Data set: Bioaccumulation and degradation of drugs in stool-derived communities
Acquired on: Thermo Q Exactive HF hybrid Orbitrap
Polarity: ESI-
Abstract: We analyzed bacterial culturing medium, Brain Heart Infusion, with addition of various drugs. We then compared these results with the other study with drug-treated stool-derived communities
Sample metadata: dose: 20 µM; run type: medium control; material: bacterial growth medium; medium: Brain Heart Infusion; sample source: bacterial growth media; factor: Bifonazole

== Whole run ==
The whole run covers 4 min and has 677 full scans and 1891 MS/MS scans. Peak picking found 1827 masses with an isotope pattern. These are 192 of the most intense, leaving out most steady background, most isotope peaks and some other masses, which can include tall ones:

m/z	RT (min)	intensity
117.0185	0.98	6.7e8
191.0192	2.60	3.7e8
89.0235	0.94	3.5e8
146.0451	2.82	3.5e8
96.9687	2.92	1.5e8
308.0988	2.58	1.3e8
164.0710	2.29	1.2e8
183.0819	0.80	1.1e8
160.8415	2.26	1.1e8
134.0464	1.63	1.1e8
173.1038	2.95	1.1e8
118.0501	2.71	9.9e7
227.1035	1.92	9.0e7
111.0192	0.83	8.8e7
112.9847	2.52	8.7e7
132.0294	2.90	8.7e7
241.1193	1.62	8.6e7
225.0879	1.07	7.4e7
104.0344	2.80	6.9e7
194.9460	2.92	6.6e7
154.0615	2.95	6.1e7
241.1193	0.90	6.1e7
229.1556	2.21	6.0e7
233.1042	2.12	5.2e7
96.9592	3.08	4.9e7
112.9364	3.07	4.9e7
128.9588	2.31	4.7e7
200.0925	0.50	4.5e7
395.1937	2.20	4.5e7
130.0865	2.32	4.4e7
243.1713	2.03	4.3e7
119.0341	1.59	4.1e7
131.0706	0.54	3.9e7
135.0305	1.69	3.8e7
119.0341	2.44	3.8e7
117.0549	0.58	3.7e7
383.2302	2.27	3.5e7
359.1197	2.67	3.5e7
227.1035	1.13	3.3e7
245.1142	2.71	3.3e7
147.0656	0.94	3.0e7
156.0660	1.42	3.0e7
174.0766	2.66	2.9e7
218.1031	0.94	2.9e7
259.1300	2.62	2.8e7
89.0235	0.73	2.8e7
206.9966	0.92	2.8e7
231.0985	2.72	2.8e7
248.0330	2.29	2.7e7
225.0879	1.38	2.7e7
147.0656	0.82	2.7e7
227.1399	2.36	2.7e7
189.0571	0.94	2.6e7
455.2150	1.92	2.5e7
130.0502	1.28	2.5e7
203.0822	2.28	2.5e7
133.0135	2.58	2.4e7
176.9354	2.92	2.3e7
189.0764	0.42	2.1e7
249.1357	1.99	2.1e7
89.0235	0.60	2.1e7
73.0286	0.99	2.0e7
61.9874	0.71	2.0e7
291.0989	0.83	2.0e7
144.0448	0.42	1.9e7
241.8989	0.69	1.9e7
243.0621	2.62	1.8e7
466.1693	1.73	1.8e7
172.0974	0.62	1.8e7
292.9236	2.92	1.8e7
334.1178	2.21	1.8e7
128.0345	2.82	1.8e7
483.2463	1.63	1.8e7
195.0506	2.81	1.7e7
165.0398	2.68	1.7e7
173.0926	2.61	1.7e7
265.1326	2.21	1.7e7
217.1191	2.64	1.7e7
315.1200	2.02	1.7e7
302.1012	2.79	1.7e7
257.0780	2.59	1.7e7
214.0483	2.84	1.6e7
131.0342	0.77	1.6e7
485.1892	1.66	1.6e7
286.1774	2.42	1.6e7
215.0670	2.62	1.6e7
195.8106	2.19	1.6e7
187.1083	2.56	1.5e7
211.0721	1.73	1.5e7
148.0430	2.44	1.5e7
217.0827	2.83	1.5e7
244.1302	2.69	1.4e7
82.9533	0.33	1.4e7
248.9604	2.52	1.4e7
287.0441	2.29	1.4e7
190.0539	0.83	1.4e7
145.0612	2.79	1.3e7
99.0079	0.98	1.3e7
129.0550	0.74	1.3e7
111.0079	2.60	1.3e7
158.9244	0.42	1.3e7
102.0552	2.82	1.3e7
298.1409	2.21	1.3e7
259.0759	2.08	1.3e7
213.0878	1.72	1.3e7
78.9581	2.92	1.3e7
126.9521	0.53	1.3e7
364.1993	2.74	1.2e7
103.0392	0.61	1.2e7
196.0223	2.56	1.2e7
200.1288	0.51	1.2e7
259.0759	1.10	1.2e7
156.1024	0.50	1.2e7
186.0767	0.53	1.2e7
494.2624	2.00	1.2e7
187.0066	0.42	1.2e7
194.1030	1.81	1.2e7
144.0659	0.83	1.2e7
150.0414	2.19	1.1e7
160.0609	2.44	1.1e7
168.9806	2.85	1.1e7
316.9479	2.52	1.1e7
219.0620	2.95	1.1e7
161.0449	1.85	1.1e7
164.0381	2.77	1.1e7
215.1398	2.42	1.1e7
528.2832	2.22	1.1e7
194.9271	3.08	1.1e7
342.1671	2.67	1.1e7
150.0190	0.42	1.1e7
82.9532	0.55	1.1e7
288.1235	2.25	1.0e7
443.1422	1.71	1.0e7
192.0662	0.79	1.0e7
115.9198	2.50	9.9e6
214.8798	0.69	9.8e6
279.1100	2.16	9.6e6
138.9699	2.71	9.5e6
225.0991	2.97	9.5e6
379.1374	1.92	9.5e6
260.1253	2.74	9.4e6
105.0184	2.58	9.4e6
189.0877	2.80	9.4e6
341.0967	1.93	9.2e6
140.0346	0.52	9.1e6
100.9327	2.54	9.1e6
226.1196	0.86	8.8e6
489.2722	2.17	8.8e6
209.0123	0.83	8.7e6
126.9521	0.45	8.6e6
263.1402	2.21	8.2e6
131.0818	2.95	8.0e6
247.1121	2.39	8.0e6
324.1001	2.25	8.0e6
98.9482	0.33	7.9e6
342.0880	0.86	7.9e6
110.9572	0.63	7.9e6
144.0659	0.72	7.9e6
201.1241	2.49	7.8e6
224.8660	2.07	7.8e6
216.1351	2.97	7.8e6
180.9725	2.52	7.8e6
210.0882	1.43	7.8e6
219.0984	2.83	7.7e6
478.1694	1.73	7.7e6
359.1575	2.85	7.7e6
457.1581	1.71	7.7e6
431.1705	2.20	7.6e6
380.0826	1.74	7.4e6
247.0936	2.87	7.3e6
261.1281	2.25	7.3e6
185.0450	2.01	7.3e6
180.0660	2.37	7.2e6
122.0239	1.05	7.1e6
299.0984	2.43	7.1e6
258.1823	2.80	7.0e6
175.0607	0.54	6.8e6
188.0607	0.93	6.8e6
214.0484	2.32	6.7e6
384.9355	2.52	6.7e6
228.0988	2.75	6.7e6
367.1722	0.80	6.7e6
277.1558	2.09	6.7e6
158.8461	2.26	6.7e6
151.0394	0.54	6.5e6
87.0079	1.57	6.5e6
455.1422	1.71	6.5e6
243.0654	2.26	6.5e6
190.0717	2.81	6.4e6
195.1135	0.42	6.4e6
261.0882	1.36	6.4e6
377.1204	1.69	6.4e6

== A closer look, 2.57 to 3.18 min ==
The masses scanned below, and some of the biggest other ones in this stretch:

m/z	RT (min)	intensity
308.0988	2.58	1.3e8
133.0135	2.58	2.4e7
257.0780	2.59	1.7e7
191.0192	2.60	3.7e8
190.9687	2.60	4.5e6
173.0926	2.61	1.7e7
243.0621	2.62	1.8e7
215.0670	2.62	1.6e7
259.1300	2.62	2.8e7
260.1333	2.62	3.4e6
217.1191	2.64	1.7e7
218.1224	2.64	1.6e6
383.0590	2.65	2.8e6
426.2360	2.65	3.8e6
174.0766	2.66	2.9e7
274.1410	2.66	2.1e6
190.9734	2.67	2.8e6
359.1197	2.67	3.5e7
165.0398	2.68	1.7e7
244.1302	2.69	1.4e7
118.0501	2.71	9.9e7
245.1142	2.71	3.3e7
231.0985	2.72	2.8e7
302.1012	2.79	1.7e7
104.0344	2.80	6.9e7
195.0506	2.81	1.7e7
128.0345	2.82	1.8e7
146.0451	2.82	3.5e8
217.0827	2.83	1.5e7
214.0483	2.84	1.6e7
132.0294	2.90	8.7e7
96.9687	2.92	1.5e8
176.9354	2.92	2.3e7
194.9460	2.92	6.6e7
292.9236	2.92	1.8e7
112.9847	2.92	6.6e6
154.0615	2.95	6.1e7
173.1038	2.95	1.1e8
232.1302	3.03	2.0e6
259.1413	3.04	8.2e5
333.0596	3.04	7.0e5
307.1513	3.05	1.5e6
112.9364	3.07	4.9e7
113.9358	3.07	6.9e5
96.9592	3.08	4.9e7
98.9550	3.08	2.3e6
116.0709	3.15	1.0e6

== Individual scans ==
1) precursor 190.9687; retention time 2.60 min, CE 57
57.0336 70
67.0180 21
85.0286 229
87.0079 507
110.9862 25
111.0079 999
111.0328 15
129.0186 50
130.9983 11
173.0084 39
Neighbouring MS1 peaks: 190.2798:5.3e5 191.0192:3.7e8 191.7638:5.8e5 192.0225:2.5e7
Tentative composition C2H7O6S2-. Another ion of the same compound would help confirm this. Some main peaks are unassigned, so the spectrum may be mixed. The spectrum may be mixed.

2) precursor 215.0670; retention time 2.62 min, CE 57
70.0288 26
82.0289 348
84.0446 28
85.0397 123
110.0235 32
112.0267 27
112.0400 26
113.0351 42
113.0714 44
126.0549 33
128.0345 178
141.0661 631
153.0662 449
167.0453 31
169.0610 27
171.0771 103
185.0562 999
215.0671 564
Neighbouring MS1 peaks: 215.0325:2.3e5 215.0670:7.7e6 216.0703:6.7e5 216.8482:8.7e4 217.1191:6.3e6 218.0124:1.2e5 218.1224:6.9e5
Likely O=C1CCC(C(=O)NC(CO)C(=O)O)N1 or a close isomer (C8H12N2O5, [M-H]-). (p = 0.72). Likely class: Carboxylic acids and derivatives.
Peaks:
215.0671 C8H11N2O5- precursor
185.0562 C7H9N2O4- (loss of CH2O)
171.0771 C7H11N2O3- (loss of CO2)
153.0662 C7H9N2O2- (loss of CH2O3)
141.0661 C6H9N2O2- (loss of C2H2O3)
128.0345 C5H6NO3- (loss of C3H5NO2)
113.0714 C5H9N2O-
113.0351 C4H5N2O2-
85.0397 C3H5N2O-
82.0289 C4H4NO-

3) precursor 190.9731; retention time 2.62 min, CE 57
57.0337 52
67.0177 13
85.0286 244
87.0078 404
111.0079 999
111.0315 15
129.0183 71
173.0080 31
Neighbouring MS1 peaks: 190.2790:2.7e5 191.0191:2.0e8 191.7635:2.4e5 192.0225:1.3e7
Not annotated. The spectrum may be mixed.

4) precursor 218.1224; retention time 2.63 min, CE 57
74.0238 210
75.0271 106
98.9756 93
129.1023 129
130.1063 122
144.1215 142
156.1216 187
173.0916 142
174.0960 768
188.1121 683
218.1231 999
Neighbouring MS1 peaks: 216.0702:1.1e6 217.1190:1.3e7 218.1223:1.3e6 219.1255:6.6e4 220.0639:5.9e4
The ion is C9H17N2O4-. The selected precursor is its M+1 isotope peak.

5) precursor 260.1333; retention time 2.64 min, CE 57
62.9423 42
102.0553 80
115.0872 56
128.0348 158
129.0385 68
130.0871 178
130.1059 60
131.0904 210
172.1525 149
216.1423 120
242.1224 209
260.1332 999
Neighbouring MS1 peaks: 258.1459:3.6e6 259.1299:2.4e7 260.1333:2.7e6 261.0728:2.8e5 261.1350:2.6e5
The ion is C11H19N2O5-. The selected precursor is its M+1 isotope peak.

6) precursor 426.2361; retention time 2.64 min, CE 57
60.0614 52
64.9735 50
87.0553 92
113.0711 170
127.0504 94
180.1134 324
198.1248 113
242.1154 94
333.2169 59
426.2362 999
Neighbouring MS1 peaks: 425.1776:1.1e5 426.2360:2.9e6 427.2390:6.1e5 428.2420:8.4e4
Unknown.

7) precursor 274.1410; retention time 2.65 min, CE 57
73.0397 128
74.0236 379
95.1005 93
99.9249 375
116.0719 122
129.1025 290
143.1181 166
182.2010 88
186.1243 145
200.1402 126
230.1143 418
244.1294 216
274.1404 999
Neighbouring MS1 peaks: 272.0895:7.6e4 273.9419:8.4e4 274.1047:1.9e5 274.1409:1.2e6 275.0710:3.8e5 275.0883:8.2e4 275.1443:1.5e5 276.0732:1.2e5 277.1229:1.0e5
C11H20N3O5-; most likely C11H21N3O5 as [M-H]-. No structure assigned. (p = 0.96). Likely class: Carboxylic acids and derivatives.
Peaks:
274.1404 C11H20N3O5- precursor
244.1294 C10H18N3O4- (loss of CH2O)
186.1243 C8H16N3O2- (loss of C3H4O3)
143.1181 C7H15N2O-
129.1025 C6H13N2O-
116.0719 C5H10NO2-
74.0236 C2H4NO2-
73.0397 C2H5N2O-

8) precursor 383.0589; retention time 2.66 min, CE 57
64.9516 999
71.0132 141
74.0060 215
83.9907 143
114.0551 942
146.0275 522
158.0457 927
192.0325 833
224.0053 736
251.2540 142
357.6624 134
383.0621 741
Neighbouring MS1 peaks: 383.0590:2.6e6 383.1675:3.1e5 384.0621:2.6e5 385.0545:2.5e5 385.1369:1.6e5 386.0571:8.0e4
Ranked ion formulas (unconfirmed): C12H19N2O8S2-, score 0.29.

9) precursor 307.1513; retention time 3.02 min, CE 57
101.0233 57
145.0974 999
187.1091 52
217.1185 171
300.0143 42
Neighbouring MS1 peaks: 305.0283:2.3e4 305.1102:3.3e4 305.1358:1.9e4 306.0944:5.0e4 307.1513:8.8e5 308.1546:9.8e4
Likely fructosyl-lysine, NC(CCCCNCC(=O)C(O)C(O)C(O)CO)C(=O)O (C12H24N2O7, [M-H]-). (p = 0.85). Likely class: Carboxylic acids and derivatives.
Chance of each structure for C12H24N2O7 [M-H]-:
fructosyl-lysine, NC(CCCCNCC(=O)C(O)C(O)C(O)CO)C(=O)O (0.85)
none of these (0.15)
Peaks:
217.1185 C9H17N2O4- (loss of C3H6O3)
145.0974 C6H13N2O2-
101.0233 C4H5O3-

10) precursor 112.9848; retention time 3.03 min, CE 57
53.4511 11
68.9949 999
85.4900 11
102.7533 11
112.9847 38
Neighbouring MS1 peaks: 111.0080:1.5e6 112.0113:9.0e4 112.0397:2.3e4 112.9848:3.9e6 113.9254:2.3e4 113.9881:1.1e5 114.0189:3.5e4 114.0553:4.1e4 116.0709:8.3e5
Likely Trifluoroacetic acid, O=C(O)C(F)(F)F (C2HF3O2, [M-H]-). (p = 0.77). Likely class: Carboxylic acids and derivatives. A better scan would help confirm this.
Chance of each structure for C2HF3O2 [M-H]-:
Trifluoroacetic acid, O=C(O)C(F)(F)F (0.77)
none of these (0.23)
Peaks:
112.9847 C2F3O2- precursor
68.9949 CF3- (loss of CO2)

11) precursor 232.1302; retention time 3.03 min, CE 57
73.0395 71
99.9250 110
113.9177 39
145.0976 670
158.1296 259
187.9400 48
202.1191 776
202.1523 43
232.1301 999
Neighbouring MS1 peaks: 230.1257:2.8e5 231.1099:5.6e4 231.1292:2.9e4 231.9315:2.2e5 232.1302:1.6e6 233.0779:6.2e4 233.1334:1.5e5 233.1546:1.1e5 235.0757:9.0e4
Tentatively Seryl-lysine, NCCCCC(NC(=O)C(N)CO)C(=O)O or a related isomer (C9H19N3O4, [M-H]-). (p = 0.69). Likely class: Carboxylic acids and derivatives.
Peaks:
232.1301 C9H18N3O4- precursor
202.1191 C8H16N3O3- (loss of CH2O)
158.1296 C7H16N3O- (loss of C2H2O3)
145.0976 C6H13N2O2- (loss of C3H5NO2)
73.0395 C2H5N2O-

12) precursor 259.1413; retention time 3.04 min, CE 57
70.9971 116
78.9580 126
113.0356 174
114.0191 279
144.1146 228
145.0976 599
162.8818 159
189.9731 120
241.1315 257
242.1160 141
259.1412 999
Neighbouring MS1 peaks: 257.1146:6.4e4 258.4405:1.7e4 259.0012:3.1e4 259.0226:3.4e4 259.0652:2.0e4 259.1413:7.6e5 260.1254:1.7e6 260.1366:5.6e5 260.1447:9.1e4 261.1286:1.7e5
C10H19N4O4-; most likely C10H20N4O4 as [M-H]-. No structure assigned. (p = 0.92). Likely class: Carboxylic acids and derivatives. A better scan would help confirm this.
Chance of each structure for C10H20N4O4 [M-H]-:
Asparaginyl-Lysine, NCCCCC(NC(=O)C(N)CC(N)=O)C(=O)O (0.20)
NC(=O)CC(N)C(=O)NCCCCC(N)C(=O)O (in silico) (0.10)
none of these (0.70)
Peaks:
259.1412 C10H19N4O4- precursor
145.0976 C6H13N2O2-
114.0191 C4H4NO3-
113.0356 C4H5N2O2-

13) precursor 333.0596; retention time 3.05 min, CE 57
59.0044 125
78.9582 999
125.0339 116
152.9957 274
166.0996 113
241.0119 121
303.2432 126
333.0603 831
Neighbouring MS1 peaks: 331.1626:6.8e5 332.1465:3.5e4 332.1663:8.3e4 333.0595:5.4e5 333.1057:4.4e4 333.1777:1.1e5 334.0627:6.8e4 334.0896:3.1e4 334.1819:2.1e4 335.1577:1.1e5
Mass differences fit C6H12O6 to 152.9957. Ranked ion formulas (unconfirmed): C10H14N4O7P-, score 0.73. Top candidate: [M-H]- of C10H15N4O7P. If C10H14N4O7P-: fragment formulas: 241.0119 C7H6N4O4P-, 125.0339 C5H5N2O2-, 78.9582 O3P-.

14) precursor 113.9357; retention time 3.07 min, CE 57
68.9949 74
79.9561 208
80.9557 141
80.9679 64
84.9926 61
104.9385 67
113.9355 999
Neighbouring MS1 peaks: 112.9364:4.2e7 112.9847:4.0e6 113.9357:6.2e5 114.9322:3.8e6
Reads as inorganic or metal-containing ion. A better scan would help confirm this. (p = 0.70)

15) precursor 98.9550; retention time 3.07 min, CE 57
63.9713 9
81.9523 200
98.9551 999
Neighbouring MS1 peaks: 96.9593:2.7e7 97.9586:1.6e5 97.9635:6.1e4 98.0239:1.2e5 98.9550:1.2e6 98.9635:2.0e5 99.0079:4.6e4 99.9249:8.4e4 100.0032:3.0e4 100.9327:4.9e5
Reads as inorganic or metal-containing ion. A better scan would help confirm this. (p = 0.78)

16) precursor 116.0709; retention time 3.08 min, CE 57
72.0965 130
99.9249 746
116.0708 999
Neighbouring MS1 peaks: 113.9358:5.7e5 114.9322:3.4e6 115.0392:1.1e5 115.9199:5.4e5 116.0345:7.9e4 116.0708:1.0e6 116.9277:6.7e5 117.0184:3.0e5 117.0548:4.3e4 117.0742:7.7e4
Tentative composition C5H10NO2-. A better scan would help confirm this.

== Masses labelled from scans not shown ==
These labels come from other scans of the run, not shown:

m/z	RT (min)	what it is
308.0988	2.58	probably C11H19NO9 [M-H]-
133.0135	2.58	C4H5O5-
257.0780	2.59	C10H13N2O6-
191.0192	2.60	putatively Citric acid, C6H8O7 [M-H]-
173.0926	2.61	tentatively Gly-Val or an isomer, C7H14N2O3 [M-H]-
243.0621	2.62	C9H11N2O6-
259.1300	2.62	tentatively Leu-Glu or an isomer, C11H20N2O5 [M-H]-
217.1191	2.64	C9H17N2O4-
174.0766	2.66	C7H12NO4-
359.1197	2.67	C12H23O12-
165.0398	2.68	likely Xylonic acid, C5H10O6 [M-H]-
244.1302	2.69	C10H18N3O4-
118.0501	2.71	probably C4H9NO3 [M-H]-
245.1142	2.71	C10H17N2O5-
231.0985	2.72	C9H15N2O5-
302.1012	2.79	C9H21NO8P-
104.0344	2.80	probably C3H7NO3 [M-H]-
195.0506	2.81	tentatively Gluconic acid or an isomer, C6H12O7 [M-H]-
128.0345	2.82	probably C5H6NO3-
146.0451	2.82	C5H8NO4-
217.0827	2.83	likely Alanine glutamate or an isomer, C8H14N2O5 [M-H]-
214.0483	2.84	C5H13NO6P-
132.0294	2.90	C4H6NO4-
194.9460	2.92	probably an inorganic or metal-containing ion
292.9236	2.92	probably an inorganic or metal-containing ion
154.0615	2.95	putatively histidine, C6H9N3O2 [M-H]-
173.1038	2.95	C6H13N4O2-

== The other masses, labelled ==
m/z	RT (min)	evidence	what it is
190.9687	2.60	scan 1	tentatively C2H7O6S2- (the spectrum may be mixed)
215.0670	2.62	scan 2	likely O=C1CCC(C(=O)NC(CO)C(=O)O)N1 or an isomer, C8H12N2O5 [M-H]-
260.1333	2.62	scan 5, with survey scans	probably an isotope peak of 259.1300
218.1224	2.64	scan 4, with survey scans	probably an isotope peak of 217.1191
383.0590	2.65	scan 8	unknown
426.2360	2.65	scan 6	unknown
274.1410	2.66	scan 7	probably C11H21N3O5 [M-H]-
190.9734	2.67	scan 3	unknown
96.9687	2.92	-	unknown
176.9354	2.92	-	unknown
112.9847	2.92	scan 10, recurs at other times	likely Trifluoroacetic acid, C2HF3O2 [M-H]-, usually a lab contaminant (perhaps background, or a peak's tail)
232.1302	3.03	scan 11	tentatively Seryl-lysine or an isomer, C9H19N3O4 [M-H]-
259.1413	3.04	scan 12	probably C10H20N4O4 [M-H]-
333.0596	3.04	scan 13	unknown
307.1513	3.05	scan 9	likely fructosyl-lysine, C12H24N2O7 [M-H]-
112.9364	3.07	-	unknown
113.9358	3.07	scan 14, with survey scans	probably an isotope peak of 112.9364
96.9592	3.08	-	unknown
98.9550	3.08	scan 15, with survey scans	probably an isotope peak of 96.9592
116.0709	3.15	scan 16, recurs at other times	tentatively C5H10NO2- (perhaps background, or a peak's tail)